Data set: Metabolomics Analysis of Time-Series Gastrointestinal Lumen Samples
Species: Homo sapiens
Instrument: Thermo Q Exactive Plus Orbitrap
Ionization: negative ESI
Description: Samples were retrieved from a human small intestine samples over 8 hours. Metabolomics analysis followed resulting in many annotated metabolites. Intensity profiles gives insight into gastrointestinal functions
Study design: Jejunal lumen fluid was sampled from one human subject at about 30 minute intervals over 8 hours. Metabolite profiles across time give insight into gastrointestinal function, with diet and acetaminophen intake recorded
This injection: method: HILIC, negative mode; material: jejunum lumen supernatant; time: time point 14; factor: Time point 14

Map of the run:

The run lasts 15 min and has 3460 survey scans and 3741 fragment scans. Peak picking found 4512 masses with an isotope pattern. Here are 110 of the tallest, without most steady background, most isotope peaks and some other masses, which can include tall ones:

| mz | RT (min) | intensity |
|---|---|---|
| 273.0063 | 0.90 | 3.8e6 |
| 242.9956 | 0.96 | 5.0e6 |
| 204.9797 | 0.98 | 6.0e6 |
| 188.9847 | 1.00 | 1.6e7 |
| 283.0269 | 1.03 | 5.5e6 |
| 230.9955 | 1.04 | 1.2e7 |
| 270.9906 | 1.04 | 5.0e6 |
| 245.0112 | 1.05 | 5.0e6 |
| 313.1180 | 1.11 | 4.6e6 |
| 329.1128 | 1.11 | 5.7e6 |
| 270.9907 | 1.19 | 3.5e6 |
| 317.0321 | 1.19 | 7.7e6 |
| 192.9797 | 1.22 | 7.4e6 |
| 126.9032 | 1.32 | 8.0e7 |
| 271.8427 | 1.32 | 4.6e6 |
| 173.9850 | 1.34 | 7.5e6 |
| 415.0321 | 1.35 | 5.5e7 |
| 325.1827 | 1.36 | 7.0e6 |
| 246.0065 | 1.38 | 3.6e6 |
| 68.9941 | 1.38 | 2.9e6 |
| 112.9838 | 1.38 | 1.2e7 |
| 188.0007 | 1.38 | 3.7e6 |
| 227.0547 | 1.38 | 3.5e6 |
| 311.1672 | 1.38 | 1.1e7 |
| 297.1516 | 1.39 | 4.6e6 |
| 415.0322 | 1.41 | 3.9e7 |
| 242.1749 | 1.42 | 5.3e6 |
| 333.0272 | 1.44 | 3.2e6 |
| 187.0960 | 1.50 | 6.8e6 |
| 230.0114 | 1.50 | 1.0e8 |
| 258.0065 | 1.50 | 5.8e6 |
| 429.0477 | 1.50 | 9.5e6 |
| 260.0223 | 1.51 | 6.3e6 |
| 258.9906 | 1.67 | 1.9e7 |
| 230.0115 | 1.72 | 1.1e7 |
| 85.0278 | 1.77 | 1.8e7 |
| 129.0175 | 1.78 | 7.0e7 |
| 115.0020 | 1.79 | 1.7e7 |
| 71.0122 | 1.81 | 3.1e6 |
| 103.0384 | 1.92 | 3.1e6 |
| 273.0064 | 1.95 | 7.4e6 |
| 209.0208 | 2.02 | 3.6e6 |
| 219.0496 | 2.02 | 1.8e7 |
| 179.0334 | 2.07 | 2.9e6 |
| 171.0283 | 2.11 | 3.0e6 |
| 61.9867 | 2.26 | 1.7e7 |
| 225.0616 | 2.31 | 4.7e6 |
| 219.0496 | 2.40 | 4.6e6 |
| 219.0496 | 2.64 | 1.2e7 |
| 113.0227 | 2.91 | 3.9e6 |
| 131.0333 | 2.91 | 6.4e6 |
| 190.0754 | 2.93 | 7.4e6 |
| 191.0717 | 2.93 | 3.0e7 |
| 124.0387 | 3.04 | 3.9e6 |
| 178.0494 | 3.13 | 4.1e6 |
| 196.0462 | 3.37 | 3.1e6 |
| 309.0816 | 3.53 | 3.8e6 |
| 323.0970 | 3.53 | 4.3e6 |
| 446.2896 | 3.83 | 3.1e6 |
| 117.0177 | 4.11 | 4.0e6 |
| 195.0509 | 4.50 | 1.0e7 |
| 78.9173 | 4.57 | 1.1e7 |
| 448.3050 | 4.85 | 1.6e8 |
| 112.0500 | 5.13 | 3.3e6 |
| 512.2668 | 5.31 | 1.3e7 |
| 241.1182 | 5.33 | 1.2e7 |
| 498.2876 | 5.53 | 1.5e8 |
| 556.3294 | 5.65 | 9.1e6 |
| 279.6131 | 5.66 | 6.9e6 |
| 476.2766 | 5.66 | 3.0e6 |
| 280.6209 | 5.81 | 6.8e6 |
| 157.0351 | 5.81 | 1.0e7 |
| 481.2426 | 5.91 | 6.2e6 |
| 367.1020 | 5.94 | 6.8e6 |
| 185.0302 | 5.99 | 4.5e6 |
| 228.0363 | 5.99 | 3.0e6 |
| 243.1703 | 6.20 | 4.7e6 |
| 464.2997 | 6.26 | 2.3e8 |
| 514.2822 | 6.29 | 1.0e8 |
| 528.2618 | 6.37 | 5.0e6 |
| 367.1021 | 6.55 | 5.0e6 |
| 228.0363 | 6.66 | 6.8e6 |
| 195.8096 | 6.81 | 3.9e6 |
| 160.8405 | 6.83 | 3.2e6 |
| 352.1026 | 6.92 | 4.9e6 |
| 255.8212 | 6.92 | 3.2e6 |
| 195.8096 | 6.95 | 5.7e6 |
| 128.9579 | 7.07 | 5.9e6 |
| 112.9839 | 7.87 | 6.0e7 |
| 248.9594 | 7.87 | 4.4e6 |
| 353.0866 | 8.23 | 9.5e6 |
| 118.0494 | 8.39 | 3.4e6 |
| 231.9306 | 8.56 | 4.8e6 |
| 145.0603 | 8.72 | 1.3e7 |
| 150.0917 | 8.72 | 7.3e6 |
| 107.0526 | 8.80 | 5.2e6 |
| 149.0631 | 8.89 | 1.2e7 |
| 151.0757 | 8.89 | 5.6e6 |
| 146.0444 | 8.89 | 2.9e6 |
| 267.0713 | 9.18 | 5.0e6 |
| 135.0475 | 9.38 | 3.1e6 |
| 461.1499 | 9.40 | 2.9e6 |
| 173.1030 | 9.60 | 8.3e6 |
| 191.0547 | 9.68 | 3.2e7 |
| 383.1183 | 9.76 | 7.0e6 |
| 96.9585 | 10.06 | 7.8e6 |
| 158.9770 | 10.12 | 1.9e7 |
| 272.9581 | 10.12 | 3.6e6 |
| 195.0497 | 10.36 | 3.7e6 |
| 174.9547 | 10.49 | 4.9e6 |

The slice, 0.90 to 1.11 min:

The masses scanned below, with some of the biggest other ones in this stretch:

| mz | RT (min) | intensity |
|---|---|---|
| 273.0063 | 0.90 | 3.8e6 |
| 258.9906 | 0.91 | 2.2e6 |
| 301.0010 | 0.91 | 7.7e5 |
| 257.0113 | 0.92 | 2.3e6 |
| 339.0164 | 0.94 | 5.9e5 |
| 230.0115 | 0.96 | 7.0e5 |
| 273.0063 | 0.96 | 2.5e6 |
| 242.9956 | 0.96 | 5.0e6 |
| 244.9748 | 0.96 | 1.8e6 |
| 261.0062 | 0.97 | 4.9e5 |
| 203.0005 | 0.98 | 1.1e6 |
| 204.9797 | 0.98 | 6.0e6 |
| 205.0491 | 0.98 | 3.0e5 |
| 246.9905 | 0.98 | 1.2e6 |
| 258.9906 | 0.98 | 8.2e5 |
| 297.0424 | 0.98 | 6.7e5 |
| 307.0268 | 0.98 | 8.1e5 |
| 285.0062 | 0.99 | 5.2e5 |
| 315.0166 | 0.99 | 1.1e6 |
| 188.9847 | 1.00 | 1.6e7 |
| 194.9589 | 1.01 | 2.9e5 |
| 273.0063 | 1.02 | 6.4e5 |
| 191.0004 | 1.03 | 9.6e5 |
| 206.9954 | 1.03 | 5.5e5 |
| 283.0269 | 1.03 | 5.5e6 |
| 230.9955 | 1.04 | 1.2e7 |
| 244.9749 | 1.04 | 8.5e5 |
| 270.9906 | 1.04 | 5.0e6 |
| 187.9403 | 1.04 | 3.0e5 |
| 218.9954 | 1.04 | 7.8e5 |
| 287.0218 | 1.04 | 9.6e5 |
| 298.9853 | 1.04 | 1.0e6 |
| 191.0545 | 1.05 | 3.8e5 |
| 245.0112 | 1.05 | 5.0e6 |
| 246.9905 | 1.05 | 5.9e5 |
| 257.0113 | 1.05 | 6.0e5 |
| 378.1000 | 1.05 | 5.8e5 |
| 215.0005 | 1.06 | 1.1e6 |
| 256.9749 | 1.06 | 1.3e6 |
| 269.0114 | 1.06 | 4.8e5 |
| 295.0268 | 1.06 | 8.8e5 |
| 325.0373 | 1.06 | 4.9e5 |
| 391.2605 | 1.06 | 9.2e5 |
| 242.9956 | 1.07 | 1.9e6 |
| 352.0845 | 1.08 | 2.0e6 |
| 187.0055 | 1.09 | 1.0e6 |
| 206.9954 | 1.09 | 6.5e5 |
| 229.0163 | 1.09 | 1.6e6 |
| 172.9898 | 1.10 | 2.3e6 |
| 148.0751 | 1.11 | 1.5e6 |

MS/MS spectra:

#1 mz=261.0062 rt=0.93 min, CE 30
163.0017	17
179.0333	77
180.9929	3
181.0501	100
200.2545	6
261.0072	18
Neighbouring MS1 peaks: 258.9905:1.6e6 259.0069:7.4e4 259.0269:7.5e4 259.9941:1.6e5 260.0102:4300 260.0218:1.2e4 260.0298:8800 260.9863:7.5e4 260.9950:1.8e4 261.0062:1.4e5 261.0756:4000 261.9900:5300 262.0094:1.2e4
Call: C9H9O7S-; most likely C9H10O7S as [M-H]-. No structure assigned.

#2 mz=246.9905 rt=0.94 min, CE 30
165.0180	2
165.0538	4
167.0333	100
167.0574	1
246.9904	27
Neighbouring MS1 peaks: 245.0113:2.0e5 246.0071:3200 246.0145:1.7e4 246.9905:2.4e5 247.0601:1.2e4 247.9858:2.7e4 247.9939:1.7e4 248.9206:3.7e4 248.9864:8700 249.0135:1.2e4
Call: C8H7O7S-; most likely C8H8O7S as [M-H]-. No structure assigned. (p = 0.78).
Chance of each structure for C8H8O7S [M-H]-: 2,4-dihydroxyacetophenone-5-O-sulfate, CC(=O)c1cc(OS(=O)(=O)O)c(O)cc1O, p=0.13 | 4-methoxy-3-(sulfooxy)benzoic acid, COc1ccc(C(=O)O)cc1OS(=O)(=O)O, p=0.04 | not listed, p=0.83
Peak formulas, by exact mass: 246.9904 = C8H7O7S- precursor | 167.0333 = C8H7O4- loss of SO3

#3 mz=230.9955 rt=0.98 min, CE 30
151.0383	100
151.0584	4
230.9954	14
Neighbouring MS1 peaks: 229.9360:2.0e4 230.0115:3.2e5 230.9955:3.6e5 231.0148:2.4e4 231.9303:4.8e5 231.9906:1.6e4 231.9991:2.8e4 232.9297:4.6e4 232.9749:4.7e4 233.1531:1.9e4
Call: Tentative composition C8H7O6S-. (p = 0.52).
Peak formulas, by exact mass: 230.9954 = C8H7O6S- precursor | 151.0383 = C8H7O3- loss of SO3

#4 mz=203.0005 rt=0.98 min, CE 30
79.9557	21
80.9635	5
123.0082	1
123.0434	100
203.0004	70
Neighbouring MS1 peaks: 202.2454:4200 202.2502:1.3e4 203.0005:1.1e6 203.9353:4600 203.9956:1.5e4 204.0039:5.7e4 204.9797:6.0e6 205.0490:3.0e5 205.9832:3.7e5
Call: C7H7O5S-; most likely C7H8O5S as [M-H]-. No structure assigned. (p = 1.00).
Peak formulas, by exact mass: 203.0004 = C7H7O5S- precursor | 123.0434 = C7H7O2- loss of SO3 | 80.9635 = HO3S-

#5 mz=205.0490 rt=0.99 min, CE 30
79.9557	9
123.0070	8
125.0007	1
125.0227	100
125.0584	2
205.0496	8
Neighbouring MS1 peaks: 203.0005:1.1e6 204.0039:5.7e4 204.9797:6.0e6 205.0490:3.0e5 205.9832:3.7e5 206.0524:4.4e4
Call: C11H9O4-; most likely C11H10O4 as [M-H]-. No structure assigned. (p = 0.72) The spectrum may be mixed.
Peak formulas, by exact mass: 205.0496 = C11H9O4- precursor | 125.0227 = C6H5O3- loss of C5H4O

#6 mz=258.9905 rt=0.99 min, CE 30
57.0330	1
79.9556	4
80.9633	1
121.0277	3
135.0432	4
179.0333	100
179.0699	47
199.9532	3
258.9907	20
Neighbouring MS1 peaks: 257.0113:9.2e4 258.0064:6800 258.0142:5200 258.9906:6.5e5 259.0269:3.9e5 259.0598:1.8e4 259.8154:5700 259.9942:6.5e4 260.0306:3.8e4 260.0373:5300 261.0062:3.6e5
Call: C9H7O7S-; most likely C9H8O7S as [M-H]-. No structure assigned. (p = 0.99).
Peak formulas, by exact mass: 258.9907 = C9H7O7S- precursor | 179.0333 = C9H7O4- loss of SO3 | 135.0432 = C8H7O2-

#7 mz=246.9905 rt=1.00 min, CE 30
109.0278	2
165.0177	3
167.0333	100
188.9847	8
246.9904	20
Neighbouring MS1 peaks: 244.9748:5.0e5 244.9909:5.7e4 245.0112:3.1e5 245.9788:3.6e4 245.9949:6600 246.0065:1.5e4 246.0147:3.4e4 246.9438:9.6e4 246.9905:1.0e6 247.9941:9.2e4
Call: C8H7O7S-; most likely C8H8O7S as [M-H]-. No structure assigned. (p = 0.98).
Chance of each structure for C8H8O7S [M-H]-: O=C(O)COc1cccc(OS(=O)(=O)O)c1 (in silico), p=0.09 | O=C(CO)c1ccc(O)cc1OS(=O)(=O)O (in silico), p=0.03 | not listed, p=0.88
Peak formulas, by exact mass: 246.9904 = C8H7O7S- precursor | 188.9847 = C6H5O5S- loss of C2H2O2 | 167.0333 = C8H7O4- loss of SO3

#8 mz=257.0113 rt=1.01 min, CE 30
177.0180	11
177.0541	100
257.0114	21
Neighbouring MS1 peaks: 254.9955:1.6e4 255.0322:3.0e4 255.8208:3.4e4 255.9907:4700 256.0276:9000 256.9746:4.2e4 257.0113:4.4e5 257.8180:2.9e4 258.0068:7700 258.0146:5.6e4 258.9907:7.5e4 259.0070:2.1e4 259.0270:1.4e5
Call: C10H9O6S-; most likely C10H10O6S as [M-H]-. No structure assigned. (p = 0.99).
Peak formulas, by exact mass: 257.0114 = C10H9O6S- precursor | 177.0541 = C10H9O3- loss of SO3 | 177.0180 = C9H5O4- loss of CH4O2S

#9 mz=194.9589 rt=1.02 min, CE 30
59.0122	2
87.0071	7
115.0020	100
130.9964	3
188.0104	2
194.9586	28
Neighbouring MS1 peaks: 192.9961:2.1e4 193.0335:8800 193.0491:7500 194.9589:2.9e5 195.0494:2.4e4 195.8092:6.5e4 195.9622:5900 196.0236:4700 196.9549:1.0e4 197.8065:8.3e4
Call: Tentative composition C4H3O7S-. (p = 0.75).
Peak formulas, by exact mass: 194.9586 = C4H3O7S- precursor | 115.0020 = C4H3O4- loss of SO3 | 87.0071 = C3H3O3-

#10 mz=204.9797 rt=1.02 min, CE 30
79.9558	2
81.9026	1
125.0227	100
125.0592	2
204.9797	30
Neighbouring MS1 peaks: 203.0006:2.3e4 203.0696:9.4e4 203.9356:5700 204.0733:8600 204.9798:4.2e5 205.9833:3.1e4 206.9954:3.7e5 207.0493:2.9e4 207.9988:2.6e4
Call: C6H5O6S-; most likely C6H6O6S as [M-H]-. No structure assigned. (p = 0.96).
Peak formulas, by exact mass: 204.9797 = C6H5O6S- precursor | 125.0227 = C6H5O3- loss of SO3

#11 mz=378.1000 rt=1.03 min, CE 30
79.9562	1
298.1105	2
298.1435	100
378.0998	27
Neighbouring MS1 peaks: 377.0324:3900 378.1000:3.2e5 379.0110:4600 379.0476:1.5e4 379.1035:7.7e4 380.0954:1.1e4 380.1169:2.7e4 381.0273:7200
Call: Tentative composition C18H20NO6S-. A better scan would help confirm this. (p = 0.74).
Peak formulas, by exact mass: 378.0998 = C18H20NO6S- precursor | 298.1435 = C18H20NO3- loss of SO3

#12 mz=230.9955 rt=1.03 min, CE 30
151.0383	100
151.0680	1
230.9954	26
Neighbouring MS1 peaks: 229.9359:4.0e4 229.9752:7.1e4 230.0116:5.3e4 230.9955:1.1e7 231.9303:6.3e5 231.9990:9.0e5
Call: C8H7O6S-; most likely C8H8O6S as [M-H]-. No structure assigned. A better scan would help confirm this. (p = 0.82).
Chance of each structure for C8H8O6S [M-H]-: [(E)-2-(3,4-dihydroxyphenyl)ethenyl] hydrogen sulfate, O=S(=O)(O)OC=Cc1ccc(O)c(O)c1, p=0.10 | 2-(2,3-dihydroxyphenyl)ethenyl hydrogen sulfate, O=S(=O)(O)OC=Cc1cccc(O)c1O, p=0.06 | 2,4-Dihydroxyacetophenone 5-sulfate, CC(=O)c1ccc(O)cc1OS(=O)(=O)O, p=0.04 | not listed, p=0.80
Peak formulas, by exact mass: 230.9954 = C8H7O6S- precursor | 151.0383 = C8H7O3- loss of SO3

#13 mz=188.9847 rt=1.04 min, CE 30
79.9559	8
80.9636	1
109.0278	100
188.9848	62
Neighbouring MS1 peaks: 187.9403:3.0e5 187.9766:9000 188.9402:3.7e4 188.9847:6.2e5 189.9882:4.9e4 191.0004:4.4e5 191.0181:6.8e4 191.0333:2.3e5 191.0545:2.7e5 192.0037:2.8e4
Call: C6H5O5S-; most likely C6H6O5S as [M-H]-. No structure assigned. (p = 1.00).
Chance of each structure for C6H6O5S [M-H]-: Pyrocatechol sulfate, O=S(=O)(O)Oc1ccccc1O, p=0.33 | Quinol sulfate, O=S(=O)(O)Oc1ccc(O)cc1, p=0.05 | not listed, p=0.62
Peak formulas, by exact mass: 188.9848 = C6H5O5S- precursor | 109.0278 = C6H5O2- loss of SO3

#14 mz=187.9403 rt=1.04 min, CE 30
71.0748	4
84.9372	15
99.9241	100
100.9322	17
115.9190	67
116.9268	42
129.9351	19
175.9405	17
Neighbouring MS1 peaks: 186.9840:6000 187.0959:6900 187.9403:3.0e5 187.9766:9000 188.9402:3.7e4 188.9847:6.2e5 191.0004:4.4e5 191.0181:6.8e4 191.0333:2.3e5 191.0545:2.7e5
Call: Likely inorganic or metal-containing ion. (p = 0.80)

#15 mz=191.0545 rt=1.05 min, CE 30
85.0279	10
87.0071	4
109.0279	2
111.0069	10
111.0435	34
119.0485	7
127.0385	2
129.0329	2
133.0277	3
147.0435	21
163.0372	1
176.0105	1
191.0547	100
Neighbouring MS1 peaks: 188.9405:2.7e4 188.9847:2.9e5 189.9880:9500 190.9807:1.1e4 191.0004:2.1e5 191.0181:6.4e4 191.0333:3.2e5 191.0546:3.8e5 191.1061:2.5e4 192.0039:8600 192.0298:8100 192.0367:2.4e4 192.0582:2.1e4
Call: [M-H]- of C7H12O6, probably Quinic acid, O=C(O)C1(O)CC(O)C(O)C(O)C1. (p = 0.75) Class: Organooxygen compounds. A better scan would help confirm this. The spectrum may be mixed.
Chance of each structure for C7H12O6 [M-H]-: Quinic acid, O=C(O)C1(O)CC(O)C(O)C(O)C1, p=0.75 | not listed, p=0.25
Peak formulas, by exact mass: 191.0547 = C7H11O6- precursor | 127.0385 = C6H7O3- loss of CH2O2 + H2O | 111.0435 = C6H7O2- loss of CH4O4 | 111.0069 = C5H3O3- | 109.0279 = C6H5O2- | 87.0071 = C3H3O3- | 85.0279 = C4H5O2-

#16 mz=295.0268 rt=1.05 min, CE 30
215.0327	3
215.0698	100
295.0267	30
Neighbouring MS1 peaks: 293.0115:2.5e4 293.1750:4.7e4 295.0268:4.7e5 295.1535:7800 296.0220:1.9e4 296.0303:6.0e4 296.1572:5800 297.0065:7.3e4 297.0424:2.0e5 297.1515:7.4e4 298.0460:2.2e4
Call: C13H11O6S-; most likely C13H12O6S as [M-H]-. No structure assigned. (p = 0.84).
Peak formulas, by exact mass: 295.0267 = C13H11O6S- precursor | 215.0698 = C13H11O3- loss of SO3

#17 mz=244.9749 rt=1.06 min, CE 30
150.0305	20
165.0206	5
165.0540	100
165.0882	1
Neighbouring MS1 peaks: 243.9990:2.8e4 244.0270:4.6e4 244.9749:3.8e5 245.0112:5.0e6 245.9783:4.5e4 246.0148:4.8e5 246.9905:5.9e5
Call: Ion formula C8H5O7S-; adduct and structure open. A better scan would help confirm this. Some main peaks are unassigned, so the spectrum may be mixed. The spectrum may be mixed.

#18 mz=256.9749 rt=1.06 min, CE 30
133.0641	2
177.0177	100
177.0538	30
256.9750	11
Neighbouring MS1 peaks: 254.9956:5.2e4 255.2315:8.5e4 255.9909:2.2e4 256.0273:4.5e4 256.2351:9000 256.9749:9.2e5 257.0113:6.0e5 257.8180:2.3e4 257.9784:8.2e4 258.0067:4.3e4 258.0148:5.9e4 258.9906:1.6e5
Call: Tentative composition C9H5O7S-. (p = 0.79).
Chance of each structure for C9H6O7S [M-H]-: (7-hydroxy-2-oxochromen-6-yl) hydrogen sulfate, O=c1ccc2cc(OS(=O)(=O)O)c(O)cc2o1, p=0.13 | not listed, p=0.87
Peak formulas, by exact mass: 256.9750 = C9H5O7S- precursor | 177.0177 = C9H5O4- loss of SO3

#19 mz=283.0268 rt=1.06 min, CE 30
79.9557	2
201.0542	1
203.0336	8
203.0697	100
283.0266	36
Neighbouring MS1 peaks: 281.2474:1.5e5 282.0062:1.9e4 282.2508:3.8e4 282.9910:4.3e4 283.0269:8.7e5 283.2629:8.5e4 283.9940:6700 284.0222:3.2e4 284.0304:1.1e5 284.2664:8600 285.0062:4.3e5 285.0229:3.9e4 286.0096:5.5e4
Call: C12H11O6S-; most likely C12H12O6S as [M-H]-. No structure assigned. (p = 1.00).
Peak formulas, by exact mass: 283.0266 = C12H11O6S- precursor | 203.0697 = C12H11O3- loss of SO3 | 203.0336 = C11H7O4- loss of CH4O2S

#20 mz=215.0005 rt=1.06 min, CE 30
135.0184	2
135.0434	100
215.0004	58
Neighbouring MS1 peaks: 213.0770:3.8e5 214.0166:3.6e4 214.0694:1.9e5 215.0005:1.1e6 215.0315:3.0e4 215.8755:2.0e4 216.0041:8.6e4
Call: C8H7O5S-; most likely C8H8O5S as [M-H]-. No structure assigned. A better scan would help confirm this. (p = 0.81).
Chance of each structure for C8H8O5S [M-H]-: 4-acetylphenyl hydrogen sulfate, CC(=O)c1ccc(OS(=O)(=O)O)cc1, p=0.19 | 2,3-dihydro-1-benzofuran-4-yl hydrogen sulfate, O=S(=O)(O)Oc1cccc2c1CCO2, p=0.08 | 3-acetylphenol sulfate, CC(=O)c1cccc(OS(=O)(=O)O)c1, p=0.07 | not listed, p=0.66
Peak formulas, by exact mass: 215.0004 = C8H7O5S- precursor | 135.0434 = C8H7O2- loss of SO3

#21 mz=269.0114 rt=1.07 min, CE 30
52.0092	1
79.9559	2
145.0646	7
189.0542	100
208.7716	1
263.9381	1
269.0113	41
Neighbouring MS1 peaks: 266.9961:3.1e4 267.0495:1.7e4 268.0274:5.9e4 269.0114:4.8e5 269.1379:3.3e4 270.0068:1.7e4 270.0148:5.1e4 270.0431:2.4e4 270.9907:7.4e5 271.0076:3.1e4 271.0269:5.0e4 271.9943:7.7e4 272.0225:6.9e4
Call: Ion formula C11H9O6S-; adduct and structure open. (p = 0.92).
Peak formulas, by exact mass: 269.0113 = C11H9O6S- precursor | 189.0542 = C11H9O3- loss of SO3 | 145.0646 = C10H9O-

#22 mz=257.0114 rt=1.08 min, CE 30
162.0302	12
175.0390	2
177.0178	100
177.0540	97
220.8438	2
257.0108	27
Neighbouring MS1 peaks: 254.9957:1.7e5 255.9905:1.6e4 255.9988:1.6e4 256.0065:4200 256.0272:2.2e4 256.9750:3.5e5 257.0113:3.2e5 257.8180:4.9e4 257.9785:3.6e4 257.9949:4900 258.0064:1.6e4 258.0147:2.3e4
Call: Tentative composition C10H9O6S-. (p = 0.78) The spectrum may be mixed.
Peak formulas, by exact mass: 257.0108 = C10H9O6S- precursor | 177.0540 = C10H9O3- loss of SO3 | 177.0178 = C9H5O4- loss of CH4O2S | 162.0302 = C9H6O3-•

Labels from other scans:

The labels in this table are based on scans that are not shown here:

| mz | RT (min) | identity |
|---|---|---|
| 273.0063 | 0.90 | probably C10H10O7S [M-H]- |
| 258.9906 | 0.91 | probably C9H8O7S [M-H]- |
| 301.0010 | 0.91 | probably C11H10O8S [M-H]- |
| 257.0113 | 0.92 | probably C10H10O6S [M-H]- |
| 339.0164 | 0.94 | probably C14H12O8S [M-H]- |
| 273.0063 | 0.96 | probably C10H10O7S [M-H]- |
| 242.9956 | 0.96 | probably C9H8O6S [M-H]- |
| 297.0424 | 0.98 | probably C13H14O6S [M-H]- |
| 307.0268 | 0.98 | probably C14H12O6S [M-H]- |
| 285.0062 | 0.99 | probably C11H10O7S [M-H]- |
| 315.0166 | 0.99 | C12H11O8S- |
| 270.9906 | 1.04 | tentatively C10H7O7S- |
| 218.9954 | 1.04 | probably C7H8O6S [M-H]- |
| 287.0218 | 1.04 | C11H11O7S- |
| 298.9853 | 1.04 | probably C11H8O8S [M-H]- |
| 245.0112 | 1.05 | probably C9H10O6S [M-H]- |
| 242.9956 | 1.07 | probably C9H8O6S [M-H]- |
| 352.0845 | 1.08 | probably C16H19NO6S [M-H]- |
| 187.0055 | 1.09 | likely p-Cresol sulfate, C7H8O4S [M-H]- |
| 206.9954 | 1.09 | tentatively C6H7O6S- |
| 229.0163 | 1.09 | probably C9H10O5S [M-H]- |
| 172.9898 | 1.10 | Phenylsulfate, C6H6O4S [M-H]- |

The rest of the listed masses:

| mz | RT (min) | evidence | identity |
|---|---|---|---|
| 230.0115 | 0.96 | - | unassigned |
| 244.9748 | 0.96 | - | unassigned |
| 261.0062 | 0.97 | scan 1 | probably C9H10O7S [M-H]- |
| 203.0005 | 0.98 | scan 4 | probably C7H8O5S [M-H]- |
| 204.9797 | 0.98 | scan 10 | probably C6H6O6S [M-H]- |
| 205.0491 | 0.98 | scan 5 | probably C11H10O4 [M-H]- (the spectrum may be mixed) |
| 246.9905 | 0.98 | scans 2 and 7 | probably C8H8O7S [M-H]- |
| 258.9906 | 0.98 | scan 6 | probably C9H8O7S [M-H]- |
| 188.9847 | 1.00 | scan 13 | probably C6H6O5S [M-H]- |
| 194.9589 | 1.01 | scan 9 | tentatively C4H3O7S- |
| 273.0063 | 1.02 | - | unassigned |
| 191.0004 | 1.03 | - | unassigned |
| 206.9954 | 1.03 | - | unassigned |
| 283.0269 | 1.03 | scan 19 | probably C12H12O6S [M-H]- |
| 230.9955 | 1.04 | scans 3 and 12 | probably C8H8O6S [M-H]- |
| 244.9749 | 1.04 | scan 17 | probably C8H5O7S- (the spectrum may be mixed) |
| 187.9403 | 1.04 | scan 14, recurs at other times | probably an inorganic or metal-containing ion (perhaps background, or a peak's tail) |
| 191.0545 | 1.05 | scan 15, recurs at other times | likely Quinic acid, C7H12O6 [M-H]- (the spectrum may be mixed) (perhaps background, or a peak's tail) |
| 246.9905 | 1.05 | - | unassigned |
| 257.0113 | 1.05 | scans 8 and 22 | probably C10H10O6S [M-H]- |
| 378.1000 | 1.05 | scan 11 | tentatively C18H20NO6S- |
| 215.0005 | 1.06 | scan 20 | probably C8H8O5S [M-H]- |
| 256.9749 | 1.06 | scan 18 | tentatively C9H5O7S- |
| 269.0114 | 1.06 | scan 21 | C11H9O6S- |
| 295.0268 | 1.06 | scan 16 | probably C13H12O6S [M-H]- |
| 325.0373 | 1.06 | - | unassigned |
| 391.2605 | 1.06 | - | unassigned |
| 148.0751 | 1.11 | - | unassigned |